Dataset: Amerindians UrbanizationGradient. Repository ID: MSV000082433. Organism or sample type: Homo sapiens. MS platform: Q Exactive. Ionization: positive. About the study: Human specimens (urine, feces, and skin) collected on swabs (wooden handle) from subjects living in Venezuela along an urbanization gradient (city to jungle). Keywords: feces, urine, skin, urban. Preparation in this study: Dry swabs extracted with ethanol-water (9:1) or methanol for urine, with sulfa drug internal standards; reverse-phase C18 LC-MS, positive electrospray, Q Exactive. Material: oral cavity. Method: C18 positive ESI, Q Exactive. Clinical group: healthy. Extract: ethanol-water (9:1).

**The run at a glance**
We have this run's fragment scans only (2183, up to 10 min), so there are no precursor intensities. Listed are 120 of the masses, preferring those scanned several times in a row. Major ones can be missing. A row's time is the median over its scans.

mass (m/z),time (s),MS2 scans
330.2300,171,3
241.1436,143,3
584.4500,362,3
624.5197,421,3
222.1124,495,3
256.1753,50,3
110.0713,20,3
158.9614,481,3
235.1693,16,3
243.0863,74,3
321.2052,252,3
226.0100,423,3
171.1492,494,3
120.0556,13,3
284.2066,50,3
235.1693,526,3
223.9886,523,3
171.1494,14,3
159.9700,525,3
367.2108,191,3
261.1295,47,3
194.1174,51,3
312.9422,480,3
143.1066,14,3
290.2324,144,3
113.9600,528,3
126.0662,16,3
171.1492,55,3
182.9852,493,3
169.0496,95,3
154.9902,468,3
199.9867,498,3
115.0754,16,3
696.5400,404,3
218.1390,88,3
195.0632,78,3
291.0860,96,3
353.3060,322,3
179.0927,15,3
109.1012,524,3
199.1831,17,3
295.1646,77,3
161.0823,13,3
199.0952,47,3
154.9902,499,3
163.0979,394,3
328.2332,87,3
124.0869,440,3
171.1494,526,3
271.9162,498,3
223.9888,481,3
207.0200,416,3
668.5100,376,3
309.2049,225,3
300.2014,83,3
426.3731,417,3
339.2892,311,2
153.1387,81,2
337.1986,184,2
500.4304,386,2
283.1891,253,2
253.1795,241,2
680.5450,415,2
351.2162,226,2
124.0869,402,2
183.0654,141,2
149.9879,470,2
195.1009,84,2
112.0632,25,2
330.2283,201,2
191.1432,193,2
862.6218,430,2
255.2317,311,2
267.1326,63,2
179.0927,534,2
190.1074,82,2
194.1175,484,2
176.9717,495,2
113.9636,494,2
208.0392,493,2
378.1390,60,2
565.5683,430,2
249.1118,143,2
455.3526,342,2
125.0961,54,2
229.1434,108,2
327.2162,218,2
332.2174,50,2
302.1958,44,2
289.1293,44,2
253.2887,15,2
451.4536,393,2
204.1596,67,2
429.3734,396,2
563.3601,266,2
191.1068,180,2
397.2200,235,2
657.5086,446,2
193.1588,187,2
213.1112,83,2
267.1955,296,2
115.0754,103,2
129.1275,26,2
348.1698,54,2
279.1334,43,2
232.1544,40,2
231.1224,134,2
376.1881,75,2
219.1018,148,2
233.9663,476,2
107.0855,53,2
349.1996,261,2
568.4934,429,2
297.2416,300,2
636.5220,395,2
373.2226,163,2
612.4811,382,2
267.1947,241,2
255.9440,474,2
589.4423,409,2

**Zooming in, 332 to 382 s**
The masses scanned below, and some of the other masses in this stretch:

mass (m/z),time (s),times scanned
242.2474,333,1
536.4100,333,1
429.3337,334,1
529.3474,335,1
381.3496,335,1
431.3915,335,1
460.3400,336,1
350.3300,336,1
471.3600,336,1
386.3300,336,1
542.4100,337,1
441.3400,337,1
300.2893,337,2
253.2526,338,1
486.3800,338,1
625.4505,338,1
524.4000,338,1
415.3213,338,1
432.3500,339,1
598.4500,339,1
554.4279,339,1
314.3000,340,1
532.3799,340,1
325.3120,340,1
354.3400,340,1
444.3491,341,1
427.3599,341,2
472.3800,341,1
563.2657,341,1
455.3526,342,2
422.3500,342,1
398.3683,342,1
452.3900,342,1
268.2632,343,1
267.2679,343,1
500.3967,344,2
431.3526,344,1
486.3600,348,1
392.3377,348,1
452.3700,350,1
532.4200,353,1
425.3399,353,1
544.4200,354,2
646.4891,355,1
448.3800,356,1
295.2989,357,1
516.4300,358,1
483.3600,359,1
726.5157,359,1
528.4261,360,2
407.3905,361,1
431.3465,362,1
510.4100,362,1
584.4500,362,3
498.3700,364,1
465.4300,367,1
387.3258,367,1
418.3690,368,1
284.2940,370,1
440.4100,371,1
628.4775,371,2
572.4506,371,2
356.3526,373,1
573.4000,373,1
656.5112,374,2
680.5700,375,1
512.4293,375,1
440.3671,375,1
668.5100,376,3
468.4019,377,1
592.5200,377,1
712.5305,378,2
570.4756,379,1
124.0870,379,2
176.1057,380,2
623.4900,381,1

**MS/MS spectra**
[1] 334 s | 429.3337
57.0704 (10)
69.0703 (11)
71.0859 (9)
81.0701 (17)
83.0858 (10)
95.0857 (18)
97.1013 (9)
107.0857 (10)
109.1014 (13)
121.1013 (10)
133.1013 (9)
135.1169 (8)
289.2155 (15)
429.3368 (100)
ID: Ion formula probably C28H45O3+. This scan alone may not settle the call.
Peaks: 429.3368 C28H45O3+ (precursor) | 289.2155 C19H29O2+ | 135.1169 C10H15+ | 109.1014 C8H13+ | 107.0857 C8H11+ | 97.1013 C7H13+ | 95.0857 C7H11+ | 83.0858 C6H11+ | 81.0701 C6H9+ | 71.0859 C5H11+ | 69.0703 C5H9+ | 57.0704 C4H9+

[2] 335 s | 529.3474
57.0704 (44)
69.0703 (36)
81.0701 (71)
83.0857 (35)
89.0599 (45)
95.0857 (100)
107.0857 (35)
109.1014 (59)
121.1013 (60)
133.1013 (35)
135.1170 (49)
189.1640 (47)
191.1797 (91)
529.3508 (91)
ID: Likely formula C30H50O6 ([M+Na]+, ion C30H50NaO6+).
Peaks: 529.3508 C30H50NaO6+ (precursor) | 191.1797 C14H23+ | 189.1640 C14H21+ | 135.1170 C10H15+ | 109.1014 C8H13+ | 107.0857 C8H11+ | 95.0857 C7H11+ | 83.0857 C6H11+ | 81.0701 C6H9+ | 69.0703 C5H9+ | 57.0704 C4H9+

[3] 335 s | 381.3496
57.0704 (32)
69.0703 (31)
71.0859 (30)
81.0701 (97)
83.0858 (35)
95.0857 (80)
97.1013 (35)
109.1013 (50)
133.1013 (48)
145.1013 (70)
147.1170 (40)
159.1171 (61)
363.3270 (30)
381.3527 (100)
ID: Likely formula C28H48O2 ([M+H-2H2O]+, ion C28H45+).
Peaks: 381.3527 C28H45+ (precursor) | 159.1171 C12H15+ | 147.1170 C11H15+ | 145.1013 C11H13+ | 109.1013 C8H13+ | 97.1013 C7H13+ | 95.0857 C7H11+ | 83.0858 C6H11+ | 81.0701 C6H9+ | 71.0859 C5H11+ | 69.0703 C5H9+ | 57.0704 C4H9+

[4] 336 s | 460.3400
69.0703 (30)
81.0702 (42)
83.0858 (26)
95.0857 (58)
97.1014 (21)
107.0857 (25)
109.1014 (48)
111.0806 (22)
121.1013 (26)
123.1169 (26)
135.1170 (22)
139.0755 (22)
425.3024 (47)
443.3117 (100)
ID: Formula candidates: C23H46N3O6+ 0.54. Under C23H46N3O6+: fragments: 443.3117 C23H43N2O6+, 425.3024 C23H41N2O5+, 139.0755 C8H11O2+, 135.1170 C10H15+, 123.1169 C9H15+, 111.0806 C7H11O+, 109.1014 C8H13+, 107.0857 C8H11+, 97.1014 C7H13+, 95.0857 C7H11+, 83.0858 C6H11+, 81.0702 C6H9+, 69.0703 C5H9+. Neutral losses: H2O + NH3 to 425.3024.

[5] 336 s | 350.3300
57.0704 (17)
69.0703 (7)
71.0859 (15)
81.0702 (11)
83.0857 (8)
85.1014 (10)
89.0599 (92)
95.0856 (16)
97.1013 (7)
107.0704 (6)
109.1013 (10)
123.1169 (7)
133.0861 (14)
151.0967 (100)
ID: By mass alone: 123.1169 C9H15+, 109.1013 C8H13+, 107.0704 C4H11O3+, 97.1013 C7H13+, 95.0856 C7H11+, 89.0599 C4H9O2+, 85.1014 C6H13+, 83.0857 C6H11+, 81.0702 C6H9+, 71.0859 C5H11+, 69.0703 C5H9+, 57.0704 C4H9+.

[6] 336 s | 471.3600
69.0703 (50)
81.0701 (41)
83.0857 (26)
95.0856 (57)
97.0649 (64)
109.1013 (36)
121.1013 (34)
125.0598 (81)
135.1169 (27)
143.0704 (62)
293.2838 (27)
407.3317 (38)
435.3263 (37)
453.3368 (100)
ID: By mass alone: 135.1169 C10H15+, 109.1013 C8H13+, 95.0856 C7H11+, 83.0857 C6H11+, 81.0701 C6H9+, 69.0703 C5H9+.

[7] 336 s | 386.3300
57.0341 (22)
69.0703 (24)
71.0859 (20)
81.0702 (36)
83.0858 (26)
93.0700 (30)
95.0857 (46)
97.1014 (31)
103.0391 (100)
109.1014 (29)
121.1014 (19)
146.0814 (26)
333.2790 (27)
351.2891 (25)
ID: By mass alone: 146.0814 C6H12NO3+, 109.1014 C8H13+, 103.0391 C4H7O3+, 97.1014 C7H13+, 95.0857 C7H11+, 93.0700 C7H9+, 83.0858 C6H11+, 81.0702 C6H9+, 71.0859 C5H11+, 69.0703 C5H9+, 57.0341 C3H5O+.

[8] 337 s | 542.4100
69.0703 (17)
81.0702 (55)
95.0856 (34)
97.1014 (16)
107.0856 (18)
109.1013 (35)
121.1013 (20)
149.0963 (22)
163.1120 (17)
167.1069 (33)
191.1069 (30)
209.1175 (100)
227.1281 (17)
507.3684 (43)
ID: By mass alone: 109.1013 C8H13+, 107.0856 C8H11+, 97.1014 C7H13+, 95.0856 C7H11+, 81.0702 C6H9+, 69.0703 C5H9+.

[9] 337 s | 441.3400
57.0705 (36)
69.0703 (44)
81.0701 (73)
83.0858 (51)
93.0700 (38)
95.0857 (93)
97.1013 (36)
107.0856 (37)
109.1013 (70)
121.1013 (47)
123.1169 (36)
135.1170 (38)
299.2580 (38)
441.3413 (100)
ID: By mass alone: 135.1170 C10H15+, 123.1169 C9H15+, 109.1013 C8H13+, 107.0856 C8H11+, 97.1013 C7H13+, 95.0857 C7H11+, 93.0700 C7H9+, 83.0858 C6H11+, 81.0701 C6H9+, 69.0703 C5H9+, 57.0705 C4H9+.

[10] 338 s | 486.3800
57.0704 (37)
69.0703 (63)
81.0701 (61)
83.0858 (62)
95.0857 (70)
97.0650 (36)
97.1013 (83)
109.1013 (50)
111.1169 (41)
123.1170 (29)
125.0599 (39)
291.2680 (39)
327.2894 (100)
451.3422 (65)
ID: Ion formula probably C27H52NO6+.
Peaks: 451.3422 C27H47O5+ (loss of H2O + NH3) | 327.2894 C20H39O3+ | 291.2680 C20H35O+ | 125.0599 C7H9O2+ | 123.1170 C9H15+ | 111.1169 C8H15+ | 109.1013 C8H13+ | 97.1013 C7H13+ | 97.0650 C6H9O+ | 95.0857 C7H11+ | 83.0858 C6H11+ | 81.0701 C6H9+ | 69.0703 C5H9+ | 57.0704 C4H9+

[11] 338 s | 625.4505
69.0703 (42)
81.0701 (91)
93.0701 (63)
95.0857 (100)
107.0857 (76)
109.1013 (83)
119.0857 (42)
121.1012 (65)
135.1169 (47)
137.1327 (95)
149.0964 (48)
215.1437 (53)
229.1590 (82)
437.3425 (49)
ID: Ion formula probably C32H65O11+. Another ion of the same compound would help confirm this.
Peaks: 229.1590 C16H21O+ | 215.1437 C15H19O+ | 149.0964 C10H13O+ | 137.1327 C10H17+ | 135.1169 C10H15+ | 119.0857 C9H11+ | 109.1013 C8H13+ | 107.0857 C8H11+ | 95.0857 C7H11+ | 93.0701 C7H9+ | 81.0701 C6H9+ | 69.0703 C5H9+

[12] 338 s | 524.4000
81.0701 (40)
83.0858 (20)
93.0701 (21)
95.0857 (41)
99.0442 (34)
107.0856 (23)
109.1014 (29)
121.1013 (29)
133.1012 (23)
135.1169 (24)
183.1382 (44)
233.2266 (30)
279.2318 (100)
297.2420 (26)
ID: By mass alone: 135.1169 C10H15+, 109.1014 C8H13+, 107.0856 C8H11+, 95.0857 C7H11+, 93.0701 C7H9+, 83.0858 C6H11+, 81.0701 C6H9+.

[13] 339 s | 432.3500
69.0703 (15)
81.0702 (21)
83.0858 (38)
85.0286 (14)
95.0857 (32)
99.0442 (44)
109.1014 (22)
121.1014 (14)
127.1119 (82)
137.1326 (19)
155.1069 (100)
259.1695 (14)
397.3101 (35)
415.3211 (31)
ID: Formula candidates: C24H50NO3S+ 0.58. Under C24H50NO3S+: fragments: 155.1069 C9H15O2+, 137.1326 C10H17+, 127.1119 C8H15O+, 109.1014 C8H13+, 99.0442 C5H7O2+, 95.0857 C7H11+, 85.0286 C4H5O2+, 83.0858 C6H11+, 81.0702 C6H9+, 69.0703 C5H9+.

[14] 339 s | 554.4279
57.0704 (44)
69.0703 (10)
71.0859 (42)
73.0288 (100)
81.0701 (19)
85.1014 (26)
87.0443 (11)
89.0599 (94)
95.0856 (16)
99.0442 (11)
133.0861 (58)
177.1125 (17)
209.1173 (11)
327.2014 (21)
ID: Likely formula C28H56O9 ([M+NH4]+, ion C28H60NO9+). This scan alone may not settle the call.
Ranked candidates for C28H56O9 [M+NH4]+: 0.21 CCCCCCCCCCCCCC(=O)OCCOCCOCCOCCOCCOCCOCCO | 0.79 none of these
Peaks: 327.2014 C14H31O8+ | 209.1173 C12H17O3+ | 177.1125 C8H17O4+ | 99.0442 C5H7O2+ | 95.0856 C7H11+ | 89.0599 C4H9O2+ | 87.0443 C4H7O2+ | 85.1014 C6H13+ | 81.0701 C6H9+ | 73.0288 C3H5O2+ | 71.0859 C5H11+ | 69.0703 C5H9+ | 57.0704 C4H9+

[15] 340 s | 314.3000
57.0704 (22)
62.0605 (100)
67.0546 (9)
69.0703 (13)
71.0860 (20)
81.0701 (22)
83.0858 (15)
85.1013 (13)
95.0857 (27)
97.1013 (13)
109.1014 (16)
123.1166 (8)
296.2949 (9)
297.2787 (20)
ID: By mass alone: 109.1014 C8H13+, 97.1013 C7H13+, 95.0857 C7H11+, 85.1013 C6H13+, 83.0858 C6H11+, 81.0701 C6H9+, 71.0860 C5H11+, 69.0703 C5H9+, 67.0546 C5H7+, 62.0605 C2H8NO+, 57.0704 C4H9+.

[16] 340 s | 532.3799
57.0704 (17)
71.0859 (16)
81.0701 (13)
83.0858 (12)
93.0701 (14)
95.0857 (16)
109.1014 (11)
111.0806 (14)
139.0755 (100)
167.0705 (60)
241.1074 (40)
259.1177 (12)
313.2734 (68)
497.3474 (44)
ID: Ion formula probably C28H54NO8+.
Peaks: 497.3474 C28H49O7+ (loss of H2O + NH3) | 313.2734 C19H37O3+ | 259.1177 C12H19O6+ | 241.1074 C12H17O5+ | 167.0705 C9H11O3+ | 139.0755 C8H11O2+ | 111.0806 C7H11O+ | 109.1014 C8H13+ | 95.0857 C7H11+ | 93.0701 C7H9+ | 83.0858 C6H11+ | 81.0701 C6H9+ | 71.0859 C5H11+ | 57.0704 C4H9+

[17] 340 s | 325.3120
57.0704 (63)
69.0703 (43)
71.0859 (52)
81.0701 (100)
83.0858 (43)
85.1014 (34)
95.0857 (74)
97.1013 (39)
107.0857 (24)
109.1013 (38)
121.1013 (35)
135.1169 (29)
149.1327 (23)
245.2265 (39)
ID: Likely the lipid FA 21:1 (C21H40O2, [M+H]+).
Peaks: 245.2265 C18H29+ | 149.1327 C11H17+ | 135.1169 C10H15+ | 109.1013 C8H13+ | 107.0857 C8H11+ | 97.1013 C7H13+ | 95.0857 C7H11+ | 85.1014 C6H13+ | 83.0858 C6H11+ | 81.0701 C6H9+ | 71.0859 C5H11+ | 69.0703 C5H9+ | 57.0704 C4H9+

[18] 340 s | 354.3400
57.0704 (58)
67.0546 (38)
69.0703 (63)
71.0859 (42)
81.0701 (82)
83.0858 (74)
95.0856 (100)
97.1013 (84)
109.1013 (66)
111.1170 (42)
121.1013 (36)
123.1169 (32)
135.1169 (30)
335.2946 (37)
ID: By mass alone: 135.1169 C10H15+, 123.1169 C9H15+, 111.1170 C8H15+, 109.1013 C8H13+, 97.1013 C7H13+, 95.0856 C7H11+, 83.0858 C6H11+, 81.0701 C6H9+, 71.0859 C5H11+, 69.0703 C5H9+, 67.0546 C5H7+, 57.0704 C4H9+.

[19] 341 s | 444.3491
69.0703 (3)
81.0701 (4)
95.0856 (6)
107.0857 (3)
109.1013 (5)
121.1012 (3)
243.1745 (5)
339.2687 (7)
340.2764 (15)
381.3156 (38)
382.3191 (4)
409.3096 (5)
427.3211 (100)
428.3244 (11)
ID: Formula candidates: C28H46NO3+ 0.64. Under C28H46NO3+: assigned ions: 427.3211 C28H43O3+, 409.3096 C28H41O2+, 381.3156 C27H41O+, 339.2687 C24H35O+, 243.1745 C17H23O+, 109.1013 C8H13+, 95.0856 C7H11+, 81.0701 C6H9+. Neutral losses: NH3 to 427.3211.

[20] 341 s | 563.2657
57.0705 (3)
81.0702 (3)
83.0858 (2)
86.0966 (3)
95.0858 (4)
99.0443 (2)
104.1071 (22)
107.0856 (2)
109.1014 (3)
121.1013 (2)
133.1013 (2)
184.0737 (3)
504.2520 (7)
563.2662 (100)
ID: By mass alone: 109.1014 C8H13+, 107.0856 C8H11+, 104.1071 C5H14NO+, 95.0858 C7H11+, 86.0966 C5H12N+, 83.0858 C6H11+, 81.0702 C6H9+, 57.0705 C4H9+.

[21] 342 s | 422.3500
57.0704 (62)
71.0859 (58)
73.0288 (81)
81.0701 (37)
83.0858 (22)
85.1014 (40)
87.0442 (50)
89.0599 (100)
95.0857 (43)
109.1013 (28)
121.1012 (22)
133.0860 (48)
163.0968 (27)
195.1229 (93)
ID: Likely formula C22H44O6 ([M+NH4]+, ion C22H48NO6+).
Ranked candidates for C22H44O6 [M+NH4]+: 0.20 CCCCCCCCCCCCCOCCOCCOCCOCCOC=O (in silico) | 0.80 none of these
Peaks: 195.1229 C8H19O5+ | 163.0968 C7H15O4+ | 109.1013 C8H13+ | 95.0857 C7H11+ | 87.0442 C4H7O2+ | 85.1014 C6H13+ | 83.0858 C6H11+ | 81.0701 C6H9+ | 73.0288 C3H5O2+ | 71.0859 C5H11+ | 57.0704 C4H9+

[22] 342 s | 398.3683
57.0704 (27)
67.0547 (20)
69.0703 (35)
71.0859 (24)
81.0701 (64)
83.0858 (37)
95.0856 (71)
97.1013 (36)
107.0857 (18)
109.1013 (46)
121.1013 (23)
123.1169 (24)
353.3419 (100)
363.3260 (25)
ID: By mass alone: 123.1169 C9H15+, 109.1013 C8H13+, 107.0857 C8H11+, 97.1013 C7H13+, 95.0856 C7H11+, 83.0858 C6H11+, 81.0701 C6H9+, 71.0859 C5H11+, 69.0703 C5H9+, 67.0547 C5H7+, 57.0704 C4H9+.

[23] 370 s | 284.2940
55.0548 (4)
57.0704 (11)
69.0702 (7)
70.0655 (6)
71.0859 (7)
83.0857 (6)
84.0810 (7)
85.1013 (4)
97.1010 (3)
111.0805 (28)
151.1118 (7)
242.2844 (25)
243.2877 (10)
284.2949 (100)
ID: Likely formula C18H37NO ([M+H]+, ion C18H38NO+).
Ranked candidates for C18H37NO [M+H]+: 0.08 2-aminooctadec-3-en-1-ol, CCCCCCCCCCCCCCC=CC(N)CO | 0.05 1-aminooctadec-1-en-2-ol, CCCCCCCCCCCCCCCCC(O)=CN | 0.87 none of these
Peaks: 284.2949 C18H38NO+ (precursor) | 242.2844 C16H36N+ (loss of C2H2O) | 111.0805 C7H11O+ | 97.1010 C7H13+ | 85.1013 C6H13+ | 84.0810 C5H10N+ | 83.0857 C6H11+ | 71.0859 C5H11+ | 70.0655 C4H8N+ | 69.0702 C5H9+ | 57.0704 C4H9+ | 55.0548 C4H7+

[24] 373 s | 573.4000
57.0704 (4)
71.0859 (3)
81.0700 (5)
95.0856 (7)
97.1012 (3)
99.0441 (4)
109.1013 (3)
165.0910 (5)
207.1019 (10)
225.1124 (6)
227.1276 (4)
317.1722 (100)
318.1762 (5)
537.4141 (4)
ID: By mass alone: 95.0856 C7H11+, 81.0700 C6H9+.

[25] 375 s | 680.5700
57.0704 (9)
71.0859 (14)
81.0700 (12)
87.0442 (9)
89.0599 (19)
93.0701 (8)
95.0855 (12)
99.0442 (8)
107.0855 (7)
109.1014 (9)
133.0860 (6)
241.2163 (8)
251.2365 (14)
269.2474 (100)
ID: By mass alone: 109.1014 C8H13+, 107.0855 C8H11+, 95.0855 C7H11+, 93.0701 C7H9+, 89.0599 C4H9O2+, 87.0442 C4H7O2+, 81.0700 C6H9+, 71.0859 C5H11+, 57.0704 C4H9+.

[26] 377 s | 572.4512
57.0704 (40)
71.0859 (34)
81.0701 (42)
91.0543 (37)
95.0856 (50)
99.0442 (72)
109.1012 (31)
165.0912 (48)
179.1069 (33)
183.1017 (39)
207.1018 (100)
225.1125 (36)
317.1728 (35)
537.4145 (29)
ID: Ion formula probably C32H62NO7+.
Peaks: 537.4145 C32H57O6+ (loss of H2O + NH3) | 225.1125 C12H17O4+ | 207.1018 C12H15O3+ | 183.1017 C10H15O3+ | 179.1069 C11H15O2+ | 165.0912 C10H13O2+ | 109.1012 C8H13+ | 99.0442 C5H7O2+ | 95.0856 C7H11+ | 91.0543 C7H7+ | 81.0701 C6H9+ | 71.0859 C5H11+ | 57.0704 C4H9+

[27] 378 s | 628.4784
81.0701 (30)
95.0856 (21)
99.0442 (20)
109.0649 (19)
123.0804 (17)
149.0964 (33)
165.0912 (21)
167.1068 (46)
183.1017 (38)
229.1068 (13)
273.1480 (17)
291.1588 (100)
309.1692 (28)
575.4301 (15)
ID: Ion formula probably C35H66NO8+.
Peaks: 575.4301 C35H59O6+ (loss of 2 H2O + NH3) | 309.1692 C17H25O5+ | 291.1588 C17H23O4+ | 273.1480 C17H21O3+ | 229.1068 C11H17O5+ | 183.1017 C10H15O3+ | 167.1068 C10H15O2+ | 165.0912 C10H13O2+ | 149.0964 C10H13O+ | 109.0649 C7H9O+ | 99.0442 C5H7O2+ | 95.0856 C7H11+ | 81.0701 C6H9+

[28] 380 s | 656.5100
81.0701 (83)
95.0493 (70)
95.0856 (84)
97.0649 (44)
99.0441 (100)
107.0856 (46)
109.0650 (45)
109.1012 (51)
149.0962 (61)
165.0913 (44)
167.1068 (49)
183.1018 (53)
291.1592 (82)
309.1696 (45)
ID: [M+NH4]+ of C37H66O8; a weak lead is Squamostatin-A, CCCCCCC(O)CCCC(O)C1CCC(C(O)CCC(O)C2CCC(CCCCCCCCCC3=CC(C)OC3=O)O2)O1 or something close to it. Class: Fatty Acyls.
Peaks: 309.1696 C17H25O5+ | 291.1592 C17H23O4+ | 183.1018 C10H15O3+ | 167.1068 C10H15O2+ | 165.0913 C10H13O2+ | 149.0962 C10H13O+ | 109.1012 C8H13+ | 109.0650 C7H9O+ | 107.0856 C8H11+ | 99.0441 C5H7O2+ | 97.0649 C6H9O+ | 95.0856 C7H11+ | 95.0493 C6H7O+ | 81.0701 C6H9+

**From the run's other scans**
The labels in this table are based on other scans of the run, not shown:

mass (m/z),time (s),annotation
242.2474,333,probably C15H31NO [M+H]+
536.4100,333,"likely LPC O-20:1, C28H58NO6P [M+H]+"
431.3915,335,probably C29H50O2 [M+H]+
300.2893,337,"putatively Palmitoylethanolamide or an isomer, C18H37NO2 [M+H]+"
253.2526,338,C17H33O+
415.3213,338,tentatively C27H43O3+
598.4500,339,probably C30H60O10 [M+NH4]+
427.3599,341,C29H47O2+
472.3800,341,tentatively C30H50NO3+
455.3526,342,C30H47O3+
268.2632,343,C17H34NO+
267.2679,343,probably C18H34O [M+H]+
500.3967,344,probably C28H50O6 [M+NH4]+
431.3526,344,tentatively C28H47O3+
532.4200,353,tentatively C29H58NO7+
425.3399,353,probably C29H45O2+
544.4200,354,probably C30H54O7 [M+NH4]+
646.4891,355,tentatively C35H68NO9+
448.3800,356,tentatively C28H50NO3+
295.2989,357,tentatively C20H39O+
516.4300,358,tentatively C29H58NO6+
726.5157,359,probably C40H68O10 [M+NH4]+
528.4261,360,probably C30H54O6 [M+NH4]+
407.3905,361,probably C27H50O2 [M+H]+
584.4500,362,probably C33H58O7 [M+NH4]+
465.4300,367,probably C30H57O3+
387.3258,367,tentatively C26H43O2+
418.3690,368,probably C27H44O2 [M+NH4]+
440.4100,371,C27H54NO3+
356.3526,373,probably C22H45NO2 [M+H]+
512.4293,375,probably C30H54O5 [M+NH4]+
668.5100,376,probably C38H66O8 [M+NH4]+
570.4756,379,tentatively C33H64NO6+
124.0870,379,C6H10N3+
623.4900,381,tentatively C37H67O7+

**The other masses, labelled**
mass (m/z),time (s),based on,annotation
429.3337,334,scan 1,tentatively C28H45O3+
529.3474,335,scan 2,probably C30H50O6 [M+Na]+
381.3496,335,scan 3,probably C28H48O2 [M+H-2H2O]+
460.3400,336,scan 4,unlabelled
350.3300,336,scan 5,unlabelled
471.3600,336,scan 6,unlabelled
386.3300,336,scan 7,unlabelled
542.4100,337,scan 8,unlabelled
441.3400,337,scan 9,unlabelled
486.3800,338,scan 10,tentatively C27H52NO6+
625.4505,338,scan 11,tentatively C32H65O11+
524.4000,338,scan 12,unlabelled
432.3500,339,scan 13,unlabelled
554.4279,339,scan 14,probably C28H56O9 [M+NH4]+
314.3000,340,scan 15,unlabelled
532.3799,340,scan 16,tentatively C28H54NO8+
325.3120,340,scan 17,"likely FA 21:1, C21H40O2 [M+H]+"
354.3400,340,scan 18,unlabelled
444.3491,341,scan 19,unlabelled
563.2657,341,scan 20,unlabelled
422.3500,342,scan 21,probably C22H44O6 [M+NH4]+
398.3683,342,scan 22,unlabelled
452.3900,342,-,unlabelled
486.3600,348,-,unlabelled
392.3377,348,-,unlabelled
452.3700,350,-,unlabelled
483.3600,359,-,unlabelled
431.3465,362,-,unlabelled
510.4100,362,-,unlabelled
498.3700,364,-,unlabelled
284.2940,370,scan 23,probably C18H37NO [M+H]+
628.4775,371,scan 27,tentatively C35H66NO8+
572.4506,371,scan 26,tentatively C32H62NO7+
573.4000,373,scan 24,unlabelled
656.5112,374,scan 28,"tentatively Squamostatin-A or an isomer, C37H66O8 [M+NH4]+"
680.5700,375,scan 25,unlabelled
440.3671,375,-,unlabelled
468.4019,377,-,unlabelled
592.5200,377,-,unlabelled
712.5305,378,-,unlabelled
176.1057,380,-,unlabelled